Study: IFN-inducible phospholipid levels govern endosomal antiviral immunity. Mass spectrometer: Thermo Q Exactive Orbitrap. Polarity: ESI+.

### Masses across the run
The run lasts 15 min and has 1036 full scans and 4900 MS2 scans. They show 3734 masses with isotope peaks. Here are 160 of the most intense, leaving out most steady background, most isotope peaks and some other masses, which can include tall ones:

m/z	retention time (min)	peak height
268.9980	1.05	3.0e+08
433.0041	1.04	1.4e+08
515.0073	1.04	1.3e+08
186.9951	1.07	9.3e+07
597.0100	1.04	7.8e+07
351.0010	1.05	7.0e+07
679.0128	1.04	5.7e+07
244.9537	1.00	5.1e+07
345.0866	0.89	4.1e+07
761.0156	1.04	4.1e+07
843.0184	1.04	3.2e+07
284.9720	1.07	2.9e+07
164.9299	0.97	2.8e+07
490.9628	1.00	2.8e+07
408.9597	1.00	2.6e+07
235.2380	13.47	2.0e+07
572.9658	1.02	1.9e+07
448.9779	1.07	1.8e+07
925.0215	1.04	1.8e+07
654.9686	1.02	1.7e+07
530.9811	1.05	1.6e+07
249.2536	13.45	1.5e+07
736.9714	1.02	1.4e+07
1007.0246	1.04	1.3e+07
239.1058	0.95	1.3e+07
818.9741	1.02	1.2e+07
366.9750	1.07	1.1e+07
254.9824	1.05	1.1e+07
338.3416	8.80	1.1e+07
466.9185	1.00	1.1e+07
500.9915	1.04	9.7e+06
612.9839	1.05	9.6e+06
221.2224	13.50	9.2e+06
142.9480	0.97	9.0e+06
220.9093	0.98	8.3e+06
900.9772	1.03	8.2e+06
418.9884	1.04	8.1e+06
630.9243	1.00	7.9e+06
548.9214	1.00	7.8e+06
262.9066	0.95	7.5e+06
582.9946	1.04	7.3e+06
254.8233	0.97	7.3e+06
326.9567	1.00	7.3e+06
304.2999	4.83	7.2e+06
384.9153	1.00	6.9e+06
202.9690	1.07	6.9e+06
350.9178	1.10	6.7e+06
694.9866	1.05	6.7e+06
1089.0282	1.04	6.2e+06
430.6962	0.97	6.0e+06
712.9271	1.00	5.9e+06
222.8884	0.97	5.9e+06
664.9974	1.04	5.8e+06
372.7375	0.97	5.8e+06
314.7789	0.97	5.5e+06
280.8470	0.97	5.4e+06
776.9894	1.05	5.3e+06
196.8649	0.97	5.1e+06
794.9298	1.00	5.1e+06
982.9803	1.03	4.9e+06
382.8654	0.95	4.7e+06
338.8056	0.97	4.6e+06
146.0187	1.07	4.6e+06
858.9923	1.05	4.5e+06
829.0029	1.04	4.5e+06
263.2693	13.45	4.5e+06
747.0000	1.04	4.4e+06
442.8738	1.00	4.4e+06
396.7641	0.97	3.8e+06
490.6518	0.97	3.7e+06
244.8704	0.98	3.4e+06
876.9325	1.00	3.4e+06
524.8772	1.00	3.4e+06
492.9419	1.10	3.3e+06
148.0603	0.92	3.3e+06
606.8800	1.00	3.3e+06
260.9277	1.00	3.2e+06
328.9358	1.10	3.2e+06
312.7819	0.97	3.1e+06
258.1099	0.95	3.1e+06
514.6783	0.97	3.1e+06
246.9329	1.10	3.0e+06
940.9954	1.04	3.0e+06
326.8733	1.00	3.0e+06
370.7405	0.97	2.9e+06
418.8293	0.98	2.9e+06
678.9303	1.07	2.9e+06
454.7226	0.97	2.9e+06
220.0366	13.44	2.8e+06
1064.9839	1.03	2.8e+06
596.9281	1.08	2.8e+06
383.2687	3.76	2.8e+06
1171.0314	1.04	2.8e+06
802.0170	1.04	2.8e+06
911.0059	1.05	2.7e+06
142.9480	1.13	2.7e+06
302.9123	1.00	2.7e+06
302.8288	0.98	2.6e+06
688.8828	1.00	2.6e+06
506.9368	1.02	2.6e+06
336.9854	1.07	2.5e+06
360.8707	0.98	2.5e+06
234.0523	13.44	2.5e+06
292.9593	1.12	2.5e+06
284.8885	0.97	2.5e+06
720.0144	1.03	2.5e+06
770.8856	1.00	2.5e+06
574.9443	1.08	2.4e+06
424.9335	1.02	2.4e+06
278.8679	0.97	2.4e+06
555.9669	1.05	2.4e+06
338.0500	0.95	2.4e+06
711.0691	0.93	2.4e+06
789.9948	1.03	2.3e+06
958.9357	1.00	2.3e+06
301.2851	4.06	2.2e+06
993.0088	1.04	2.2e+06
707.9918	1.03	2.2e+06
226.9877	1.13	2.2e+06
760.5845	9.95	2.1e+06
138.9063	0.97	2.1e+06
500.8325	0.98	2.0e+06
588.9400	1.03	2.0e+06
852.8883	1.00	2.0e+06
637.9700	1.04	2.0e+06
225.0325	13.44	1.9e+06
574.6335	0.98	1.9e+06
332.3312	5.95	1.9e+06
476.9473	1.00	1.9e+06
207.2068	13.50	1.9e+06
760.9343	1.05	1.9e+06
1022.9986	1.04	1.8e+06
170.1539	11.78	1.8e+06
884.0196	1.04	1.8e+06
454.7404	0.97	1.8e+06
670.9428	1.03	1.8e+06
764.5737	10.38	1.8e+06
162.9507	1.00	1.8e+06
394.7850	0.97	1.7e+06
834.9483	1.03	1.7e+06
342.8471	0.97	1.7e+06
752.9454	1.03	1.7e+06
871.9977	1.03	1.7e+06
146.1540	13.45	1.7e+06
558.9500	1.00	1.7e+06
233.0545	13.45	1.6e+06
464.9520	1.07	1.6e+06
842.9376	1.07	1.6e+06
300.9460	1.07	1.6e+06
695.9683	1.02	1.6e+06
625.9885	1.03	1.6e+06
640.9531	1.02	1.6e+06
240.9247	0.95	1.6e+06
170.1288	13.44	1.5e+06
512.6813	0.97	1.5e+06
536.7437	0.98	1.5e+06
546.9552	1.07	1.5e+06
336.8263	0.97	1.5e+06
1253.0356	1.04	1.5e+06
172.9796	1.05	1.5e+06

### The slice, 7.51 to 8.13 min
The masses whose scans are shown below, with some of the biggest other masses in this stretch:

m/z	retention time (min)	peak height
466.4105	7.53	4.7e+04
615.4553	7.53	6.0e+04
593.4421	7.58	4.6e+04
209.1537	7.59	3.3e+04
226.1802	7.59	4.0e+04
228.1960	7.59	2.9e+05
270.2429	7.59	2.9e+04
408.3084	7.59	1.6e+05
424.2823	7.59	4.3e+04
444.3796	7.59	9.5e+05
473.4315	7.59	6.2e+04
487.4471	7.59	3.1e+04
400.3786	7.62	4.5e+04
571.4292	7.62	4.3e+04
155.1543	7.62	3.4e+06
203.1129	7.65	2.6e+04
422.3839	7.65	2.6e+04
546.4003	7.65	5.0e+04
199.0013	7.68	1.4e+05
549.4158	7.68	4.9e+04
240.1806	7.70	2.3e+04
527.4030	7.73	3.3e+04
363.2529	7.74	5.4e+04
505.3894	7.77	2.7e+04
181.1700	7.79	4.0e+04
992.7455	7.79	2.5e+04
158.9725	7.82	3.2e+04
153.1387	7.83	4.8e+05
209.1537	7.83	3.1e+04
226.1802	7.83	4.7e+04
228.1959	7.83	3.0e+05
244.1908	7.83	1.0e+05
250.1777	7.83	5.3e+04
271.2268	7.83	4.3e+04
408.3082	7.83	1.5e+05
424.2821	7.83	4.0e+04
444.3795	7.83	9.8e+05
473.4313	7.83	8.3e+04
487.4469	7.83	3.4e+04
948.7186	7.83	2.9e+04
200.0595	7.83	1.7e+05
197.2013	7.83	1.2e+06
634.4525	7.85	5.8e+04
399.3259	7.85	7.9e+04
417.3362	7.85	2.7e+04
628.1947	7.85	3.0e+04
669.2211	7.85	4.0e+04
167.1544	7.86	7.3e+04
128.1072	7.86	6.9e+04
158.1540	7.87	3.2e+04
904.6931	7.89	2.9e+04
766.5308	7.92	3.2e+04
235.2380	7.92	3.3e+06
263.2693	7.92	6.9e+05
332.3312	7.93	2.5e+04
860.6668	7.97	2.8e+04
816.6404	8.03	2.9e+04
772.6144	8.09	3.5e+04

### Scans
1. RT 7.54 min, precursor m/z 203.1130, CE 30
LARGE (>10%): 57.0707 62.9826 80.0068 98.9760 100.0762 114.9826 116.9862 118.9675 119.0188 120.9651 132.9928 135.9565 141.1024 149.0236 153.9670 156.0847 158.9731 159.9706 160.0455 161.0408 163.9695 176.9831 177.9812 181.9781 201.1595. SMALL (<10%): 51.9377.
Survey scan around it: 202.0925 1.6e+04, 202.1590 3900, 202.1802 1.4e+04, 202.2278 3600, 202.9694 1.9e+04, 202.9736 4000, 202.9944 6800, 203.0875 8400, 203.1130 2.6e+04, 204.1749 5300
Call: Low-mass fragments fit 100.0762 C5H10NO+. The spectrum may be mixed.

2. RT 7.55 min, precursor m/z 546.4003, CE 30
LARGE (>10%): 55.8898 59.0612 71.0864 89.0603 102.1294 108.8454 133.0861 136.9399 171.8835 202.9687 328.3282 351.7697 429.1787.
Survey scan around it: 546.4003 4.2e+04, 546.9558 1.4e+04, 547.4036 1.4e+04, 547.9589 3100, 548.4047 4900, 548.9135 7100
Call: Tentative composition C29H56NO8+. The call may need more than this one scan. Much of the strong signal is not assigned to this ion.

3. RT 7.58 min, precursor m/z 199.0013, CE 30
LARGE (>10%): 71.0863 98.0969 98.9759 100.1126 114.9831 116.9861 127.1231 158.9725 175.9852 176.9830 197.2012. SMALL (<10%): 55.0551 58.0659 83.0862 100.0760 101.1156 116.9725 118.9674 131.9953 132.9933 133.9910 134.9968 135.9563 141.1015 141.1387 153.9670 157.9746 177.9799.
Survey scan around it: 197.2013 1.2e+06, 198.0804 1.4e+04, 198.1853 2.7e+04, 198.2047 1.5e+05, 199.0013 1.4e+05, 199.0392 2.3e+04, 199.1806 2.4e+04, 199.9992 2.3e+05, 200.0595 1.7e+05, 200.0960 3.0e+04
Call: Unknown. The spectrum may be mixed.

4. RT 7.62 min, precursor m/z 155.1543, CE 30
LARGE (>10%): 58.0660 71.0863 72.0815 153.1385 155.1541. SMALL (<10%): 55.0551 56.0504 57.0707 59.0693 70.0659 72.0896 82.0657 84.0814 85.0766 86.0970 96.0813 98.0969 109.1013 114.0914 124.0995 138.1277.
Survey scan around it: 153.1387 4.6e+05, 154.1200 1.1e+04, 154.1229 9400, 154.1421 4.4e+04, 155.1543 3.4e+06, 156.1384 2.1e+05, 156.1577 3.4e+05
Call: Ion formula C9H19N2+; adduct and structure open. Estimated probability 0.98.
Annotated peaks: 57.0707 C4H9+ | 58.0660 C3H8N+ | 70.0659 C4H8N+ | 71.0863 C5H11+ | 72.0815 C4H10N+ | 84.0814 C5H10N+ | 86.0970 C5H12N+ | 96.0813 C6H10N+ | 98.0969 C6H12N+ | 138.1277 C9H16N+ | 155.1541 C9H19N2+ (precursor)

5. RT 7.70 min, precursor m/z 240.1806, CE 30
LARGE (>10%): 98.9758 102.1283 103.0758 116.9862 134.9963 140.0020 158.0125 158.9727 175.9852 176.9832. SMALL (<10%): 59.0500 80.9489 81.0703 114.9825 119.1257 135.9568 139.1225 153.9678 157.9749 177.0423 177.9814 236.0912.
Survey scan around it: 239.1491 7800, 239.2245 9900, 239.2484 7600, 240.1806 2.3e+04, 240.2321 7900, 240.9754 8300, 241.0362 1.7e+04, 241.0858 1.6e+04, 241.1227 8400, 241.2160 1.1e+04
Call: Ion formula C10H26NO5+; adduct and structure open. Much of the strong signal is not assigned to this ion. The spectrum may be mixed.

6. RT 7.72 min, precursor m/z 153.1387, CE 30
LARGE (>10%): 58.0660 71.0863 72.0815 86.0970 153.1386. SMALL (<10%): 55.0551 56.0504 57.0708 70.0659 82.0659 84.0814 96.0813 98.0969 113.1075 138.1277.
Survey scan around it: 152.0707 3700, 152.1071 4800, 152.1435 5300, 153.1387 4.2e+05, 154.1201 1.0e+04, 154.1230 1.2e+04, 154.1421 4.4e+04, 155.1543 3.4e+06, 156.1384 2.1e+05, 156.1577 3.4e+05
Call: Ion formula C9H17N2+; adduct and structure open. Estimated probability 0.99.
Annotated peaks: 57.0708 C4H9+ | 58.0660 C3H8N+ | 70.0659 C4H8N+ | 71.0863 C5H11+ | 72.0815 C4H10N+ | 84.0814 C5H10N+ | 86.0970 C5H12N+ | 96.0813 C6H10N+ | 98.0969 C6H12N+ | 153.1386 C9H17N2+ (precursor)

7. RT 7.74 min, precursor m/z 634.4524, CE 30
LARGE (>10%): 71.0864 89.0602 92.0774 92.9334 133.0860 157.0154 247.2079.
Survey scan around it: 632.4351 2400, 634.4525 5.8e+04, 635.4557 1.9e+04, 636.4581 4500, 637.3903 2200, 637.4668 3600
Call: Nonoxynol-9, CCCCCCCCCc1ccc(OCCOCCOCCOCCOCCOCCOCCOCCOCCO)cc1 or a close isomer (C33H60O10, [M+NH4]+). Estimated probability 0.91. Class: Phenol ethers.
Chance of each structure for C33H60O10 [M+NH4]+: Nonoxynol-9, CCCCCCCCCc1ccc(OCCOCCOCCOCCOCCOCCOCCOCCOCCO)cc1: 0.34 | CCCCCCCCCc1ccccc1OCCOCCOCCOCCOCCOCCOCCOCCOCCO: 0.03 | other: 0.63
Annotated peaks: 71.0864 C5H11+ | 89.0602 C4H9O2+ | 133.0860 C6H13O3+

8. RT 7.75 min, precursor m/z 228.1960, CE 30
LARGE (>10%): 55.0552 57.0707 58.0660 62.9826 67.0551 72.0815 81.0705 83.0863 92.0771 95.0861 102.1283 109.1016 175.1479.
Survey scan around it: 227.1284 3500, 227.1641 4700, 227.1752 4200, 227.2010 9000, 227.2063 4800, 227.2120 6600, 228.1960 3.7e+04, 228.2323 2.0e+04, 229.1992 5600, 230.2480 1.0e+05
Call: Ion formula C13H26NO2+; adduct and structure open. Estimated probability 1.00.
Annotated peaks: 55.0552 C4H7+ | 57.0707 C4H9+ | 58.0660 C3H8N+ | 67.0551 C5H7+ | 72.0815 C4H10N+ | 81.0705 C6H9+ | 83.0863 C6H11+ | 95.0861 C7H11+ | 102.1283 C6H16N+ | 109.1016 C8H13+ | 175.1479 C13H19+

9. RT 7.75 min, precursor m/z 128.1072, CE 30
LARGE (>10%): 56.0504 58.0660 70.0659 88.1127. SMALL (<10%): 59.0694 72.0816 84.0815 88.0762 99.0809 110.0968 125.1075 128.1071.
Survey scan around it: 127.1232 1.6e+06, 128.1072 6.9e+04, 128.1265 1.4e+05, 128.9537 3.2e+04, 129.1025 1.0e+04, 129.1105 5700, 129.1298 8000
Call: Ion C7H14NO+, likely [M+H]+ of C7H13NO; structure open. Estimated probability 0.86. The spectrum may be mixed.
Annotated peaks: 56.0504 C3H6N+ | 58.0660 C3H8N+ | 70.0659 C4H8N+ | 72.0816 C4H10N+ | 128.1071 C7H14NO+ (precursor)

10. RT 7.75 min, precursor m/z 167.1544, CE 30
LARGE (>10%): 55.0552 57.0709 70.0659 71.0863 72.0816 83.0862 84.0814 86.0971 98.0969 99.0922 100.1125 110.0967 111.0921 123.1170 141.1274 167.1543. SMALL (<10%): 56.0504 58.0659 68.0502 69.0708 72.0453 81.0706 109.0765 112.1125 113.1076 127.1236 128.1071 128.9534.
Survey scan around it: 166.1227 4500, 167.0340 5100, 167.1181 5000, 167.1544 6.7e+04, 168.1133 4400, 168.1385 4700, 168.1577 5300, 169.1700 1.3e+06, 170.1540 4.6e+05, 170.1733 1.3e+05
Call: Ion formula C10H19N2+; adduct and structure open. Estimated probability 0.93.
Annotated peaks: 55.0552 C4H7+ | 57.0709 C4H9+ | 58.0659 C3H8N+ | 68.0502 C4H6N+ | 69.0708 C5H9+ | 70.0659 C4H8N+ | 71.0863 C5H11+ | 72.0816 C4H10N+ | 81.0706 C6H9+ | 83.0862 C6H11+ | 84.0814 C5H10N+ | 86.0971 C5H12N+ | 98.0969 C6H12N+ | 99.0922 C5H11N2+ | 100.1125 C6H14N+ | 110.0967 C7H12N+ | 111.0921 C6H11N2+ | 123.1170 C9H15+ | 127.1236 C7H15N2+ | 167.1543 C10H19N2+ (precursor)

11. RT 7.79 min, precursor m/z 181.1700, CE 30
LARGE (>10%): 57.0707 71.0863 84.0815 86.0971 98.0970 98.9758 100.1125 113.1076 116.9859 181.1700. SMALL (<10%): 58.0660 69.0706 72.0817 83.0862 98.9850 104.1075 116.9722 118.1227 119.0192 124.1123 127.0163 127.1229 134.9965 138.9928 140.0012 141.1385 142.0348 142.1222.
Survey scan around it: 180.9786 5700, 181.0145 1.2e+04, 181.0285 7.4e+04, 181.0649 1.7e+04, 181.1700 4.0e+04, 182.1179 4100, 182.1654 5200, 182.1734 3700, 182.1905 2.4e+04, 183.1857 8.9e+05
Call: Tentative composition C11H21N2+. Estimated probability 0.79. The spectrum may be mixed.
Annotated peaks: 57.0707 C4H9+ | 58.0660 C3H8N+ | 69.0706 C5H9+ | 71.0863 C5H11+ | 83.0862 C6H11+ | 84.0815 C5H10N+ | 86.0971 C5H12N+ | 98.0970 C6H12N+ | 100.1125 C6H14N+ | 113.1076 C6H13N2+ | 124.1123 C8H14N+ | 141.1385 C8H17N2+ | 181.1700 C11H21N2+ (precursor)

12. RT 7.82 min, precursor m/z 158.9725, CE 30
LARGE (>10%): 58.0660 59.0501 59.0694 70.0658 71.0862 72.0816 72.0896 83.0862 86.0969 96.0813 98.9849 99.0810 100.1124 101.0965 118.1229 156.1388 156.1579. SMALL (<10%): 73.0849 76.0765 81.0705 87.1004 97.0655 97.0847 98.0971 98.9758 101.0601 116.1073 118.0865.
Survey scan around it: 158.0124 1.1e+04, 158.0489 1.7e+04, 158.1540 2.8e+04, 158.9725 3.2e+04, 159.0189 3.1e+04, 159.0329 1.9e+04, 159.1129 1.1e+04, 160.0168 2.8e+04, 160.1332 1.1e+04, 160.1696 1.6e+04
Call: Unassigned. The spectrum may be mixed.

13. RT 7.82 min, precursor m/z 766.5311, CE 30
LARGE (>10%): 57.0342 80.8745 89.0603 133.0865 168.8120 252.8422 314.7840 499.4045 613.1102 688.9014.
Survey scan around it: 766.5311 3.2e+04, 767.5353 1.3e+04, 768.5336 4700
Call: Tentative composition C39H76NO13+. Much of the strong signal is not assigned to this ion.

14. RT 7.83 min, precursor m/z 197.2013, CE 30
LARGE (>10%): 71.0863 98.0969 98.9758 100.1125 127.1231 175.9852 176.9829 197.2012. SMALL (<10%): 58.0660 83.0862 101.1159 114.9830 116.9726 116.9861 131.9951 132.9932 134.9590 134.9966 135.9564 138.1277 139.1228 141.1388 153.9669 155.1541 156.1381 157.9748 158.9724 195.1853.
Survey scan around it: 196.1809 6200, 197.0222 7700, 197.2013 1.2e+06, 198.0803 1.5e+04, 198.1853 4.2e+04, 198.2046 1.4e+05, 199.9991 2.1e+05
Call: Tentative composition C12H25N2+. The call may need more than this one scan. Estimated probability 0.71.
Annotated peaks: 58.0660 C3H8N+ | 71.0863 C5H11+ | 83.0862 C6H11+ | 98.0969 C6H12N+ | 100.1125 C6H14N+ | 127.1231 C7H15N2+ | 138.1277 C9H16N+ | 139.1228 C8H15N2+ | 141.1388 C8H17N2+ | 155.1541 C9H19N2+ | 197.2012 C12H25N2+ (precursor)

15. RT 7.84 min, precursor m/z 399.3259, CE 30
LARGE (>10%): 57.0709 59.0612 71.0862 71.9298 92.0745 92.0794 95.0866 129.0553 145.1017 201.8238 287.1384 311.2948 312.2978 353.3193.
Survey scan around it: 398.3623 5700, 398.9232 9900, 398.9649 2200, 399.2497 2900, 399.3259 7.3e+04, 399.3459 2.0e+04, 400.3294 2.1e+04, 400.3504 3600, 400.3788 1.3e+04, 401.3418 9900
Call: Tentative composition C27H43O2+.

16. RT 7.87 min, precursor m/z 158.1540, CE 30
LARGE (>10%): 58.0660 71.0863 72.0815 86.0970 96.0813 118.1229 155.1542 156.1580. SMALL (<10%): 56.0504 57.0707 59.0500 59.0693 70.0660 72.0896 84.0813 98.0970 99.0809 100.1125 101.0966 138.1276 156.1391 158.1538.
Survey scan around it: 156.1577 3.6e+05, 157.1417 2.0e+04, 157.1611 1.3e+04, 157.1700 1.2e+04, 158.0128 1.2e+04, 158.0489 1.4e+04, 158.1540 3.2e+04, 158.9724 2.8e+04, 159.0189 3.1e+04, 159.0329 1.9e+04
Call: Ion C9H20NO+, likely [M+H]+ of C9H19NO; structure open. Estimated probability 0.76. The spectrum may be mixed.
Annotated peaks: 58.0660 C3H8N+ | 70.0660 C4H8N+ | 71.0863 C5H11+ | 72.0815 C4H10N+ | 86.0970 C5H12N+ | 96.0813 C6H10N+ | 98.0970 C6H12N+ | 100.1125 C6H14N+ | 118.1229 C6H16NO+ | 158.1538 C9H20NO+ (precursor)

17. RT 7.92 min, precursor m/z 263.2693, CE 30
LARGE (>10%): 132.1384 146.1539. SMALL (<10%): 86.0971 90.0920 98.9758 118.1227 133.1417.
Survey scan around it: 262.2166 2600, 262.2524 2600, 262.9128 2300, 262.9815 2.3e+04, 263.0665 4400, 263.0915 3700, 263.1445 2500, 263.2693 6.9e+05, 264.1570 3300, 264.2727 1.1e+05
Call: Ion C14H35N2O2+, likely [2M+H]+ of C7H17NO; structure open. Estimated probability 0.73. Class: Organonitrogen compounds. This ion alone may not settle the call.
Annotated peaks: 132.1384 C7H18NO+ | 146.1539 C8H20NO+

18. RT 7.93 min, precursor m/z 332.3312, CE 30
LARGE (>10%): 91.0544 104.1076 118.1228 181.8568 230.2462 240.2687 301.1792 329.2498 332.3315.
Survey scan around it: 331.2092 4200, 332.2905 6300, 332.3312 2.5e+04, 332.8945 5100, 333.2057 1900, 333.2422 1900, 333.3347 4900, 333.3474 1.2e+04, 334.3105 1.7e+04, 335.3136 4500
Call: Tentatively Benzyl-dimethyl-tetradecylammonium, CCCCCCCCCCCCCC[N+](C)(C)Cc1ccccc1 or a related isomer (C23H42N, [M]+). Much of the strong signal is not assigned to this ion.

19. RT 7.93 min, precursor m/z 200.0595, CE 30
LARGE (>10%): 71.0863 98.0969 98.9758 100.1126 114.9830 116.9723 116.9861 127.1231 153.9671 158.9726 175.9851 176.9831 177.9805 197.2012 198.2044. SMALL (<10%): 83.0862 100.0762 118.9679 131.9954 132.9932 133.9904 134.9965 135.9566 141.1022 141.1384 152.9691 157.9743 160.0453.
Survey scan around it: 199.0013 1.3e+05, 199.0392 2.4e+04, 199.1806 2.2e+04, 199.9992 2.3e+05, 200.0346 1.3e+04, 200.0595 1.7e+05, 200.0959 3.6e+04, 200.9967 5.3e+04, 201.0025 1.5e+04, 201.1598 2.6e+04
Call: Unknown. The spectrum may be mixed.

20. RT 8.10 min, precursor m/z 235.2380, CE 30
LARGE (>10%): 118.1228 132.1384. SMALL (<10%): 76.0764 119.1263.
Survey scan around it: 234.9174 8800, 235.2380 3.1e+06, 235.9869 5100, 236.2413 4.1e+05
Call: Tentative composition C12H31N2O2+. The call may need more than this one scan. Estimated probability 0.67.
Annotated peaks: 118.1228 C6H16NO+ | 132.1384 C7H18NO+

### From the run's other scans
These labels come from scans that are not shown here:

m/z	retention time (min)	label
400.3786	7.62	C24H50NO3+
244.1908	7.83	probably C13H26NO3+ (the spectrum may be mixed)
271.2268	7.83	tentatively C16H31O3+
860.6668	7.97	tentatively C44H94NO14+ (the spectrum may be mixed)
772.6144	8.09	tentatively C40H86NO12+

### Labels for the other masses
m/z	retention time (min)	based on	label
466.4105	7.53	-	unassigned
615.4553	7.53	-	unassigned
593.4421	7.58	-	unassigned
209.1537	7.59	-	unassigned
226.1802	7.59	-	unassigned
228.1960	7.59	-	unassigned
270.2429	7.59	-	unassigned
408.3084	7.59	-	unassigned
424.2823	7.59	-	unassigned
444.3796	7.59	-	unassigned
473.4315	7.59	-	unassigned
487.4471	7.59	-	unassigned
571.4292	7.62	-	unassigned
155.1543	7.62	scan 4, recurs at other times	C9H19N2+ (perhaps background, or a peak's tail)
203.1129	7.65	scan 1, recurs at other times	unassigned (perhaps background, or a peak's tail)
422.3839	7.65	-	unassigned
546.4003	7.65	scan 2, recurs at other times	tentatively C29H56NO8+ (the spectrum may be mixed) (perhaps background, or a peak's tail)
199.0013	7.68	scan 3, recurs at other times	unassigned (perhaps background, or a peak's tail)
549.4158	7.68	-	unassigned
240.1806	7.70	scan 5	probably C10H26NO5+ (the spectrum may be mixed)
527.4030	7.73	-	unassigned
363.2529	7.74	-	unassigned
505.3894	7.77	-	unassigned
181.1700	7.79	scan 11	tentatively C11H21N2+ (the spectrum may be mixed)
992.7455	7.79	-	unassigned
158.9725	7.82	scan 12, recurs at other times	unassigned (perhaps background, or a peak's tail)
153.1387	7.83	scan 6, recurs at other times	C9H17N2+ (perhaps background, or a peak's tail)
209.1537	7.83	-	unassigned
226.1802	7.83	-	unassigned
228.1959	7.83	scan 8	C13H26NO2+
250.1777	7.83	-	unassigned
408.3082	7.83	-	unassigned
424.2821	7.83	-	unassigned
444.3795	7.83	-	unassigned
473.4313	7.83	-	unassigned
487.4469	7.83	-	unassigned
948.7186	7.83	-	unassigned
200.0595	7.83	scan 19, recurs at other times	unassigned (perhaps background, or a peak's tail)
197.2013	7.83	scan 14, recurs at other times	tentatively C12H25N2+ (perhaps background, or a peak's tail)
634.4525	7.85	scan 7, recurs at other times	Nonoxynol-9 or an isomer, C33H60O10 [M+NH4]+, usually a lab contaminant (perhaps background, or a peak's tail)
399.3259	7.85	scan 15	tentatively C27H43O2+
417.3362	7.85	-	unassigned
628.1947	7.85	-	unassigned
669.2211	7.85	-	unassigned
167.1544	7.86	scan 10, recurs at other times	C10H19N2+ (perhaps background, or a peak's tail)
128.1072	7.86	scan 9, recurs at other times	probably C7H13NO [M+H]+ (the spectrum may be mixed) (perhaps background, or a peak's tail)
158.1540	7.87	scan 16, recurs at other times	probably C9H19NO [M+H]+ (the spectrum may be mixed) (perhaps background, or a peak's tail)
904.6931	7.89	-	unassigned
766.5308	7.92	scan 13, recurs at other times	tentatively C39H76NO13+ (the spectrum may be mixed) (perhaps background, or a peak's tail)
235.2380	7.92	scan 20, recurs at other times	tentatively C12H31N2O2+ (perhaps background, or a peak's tail)
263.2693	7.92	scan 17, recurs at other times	probably C7H17NO [2M+H]+ (perhaps background, or a peak's tail)
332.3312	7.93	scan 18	tentatively Benzyl-dimethyl-tetradecylammonium or an isomer, C23H42N [M]+ (the spectrum may be mixed), usually a lab contaminant
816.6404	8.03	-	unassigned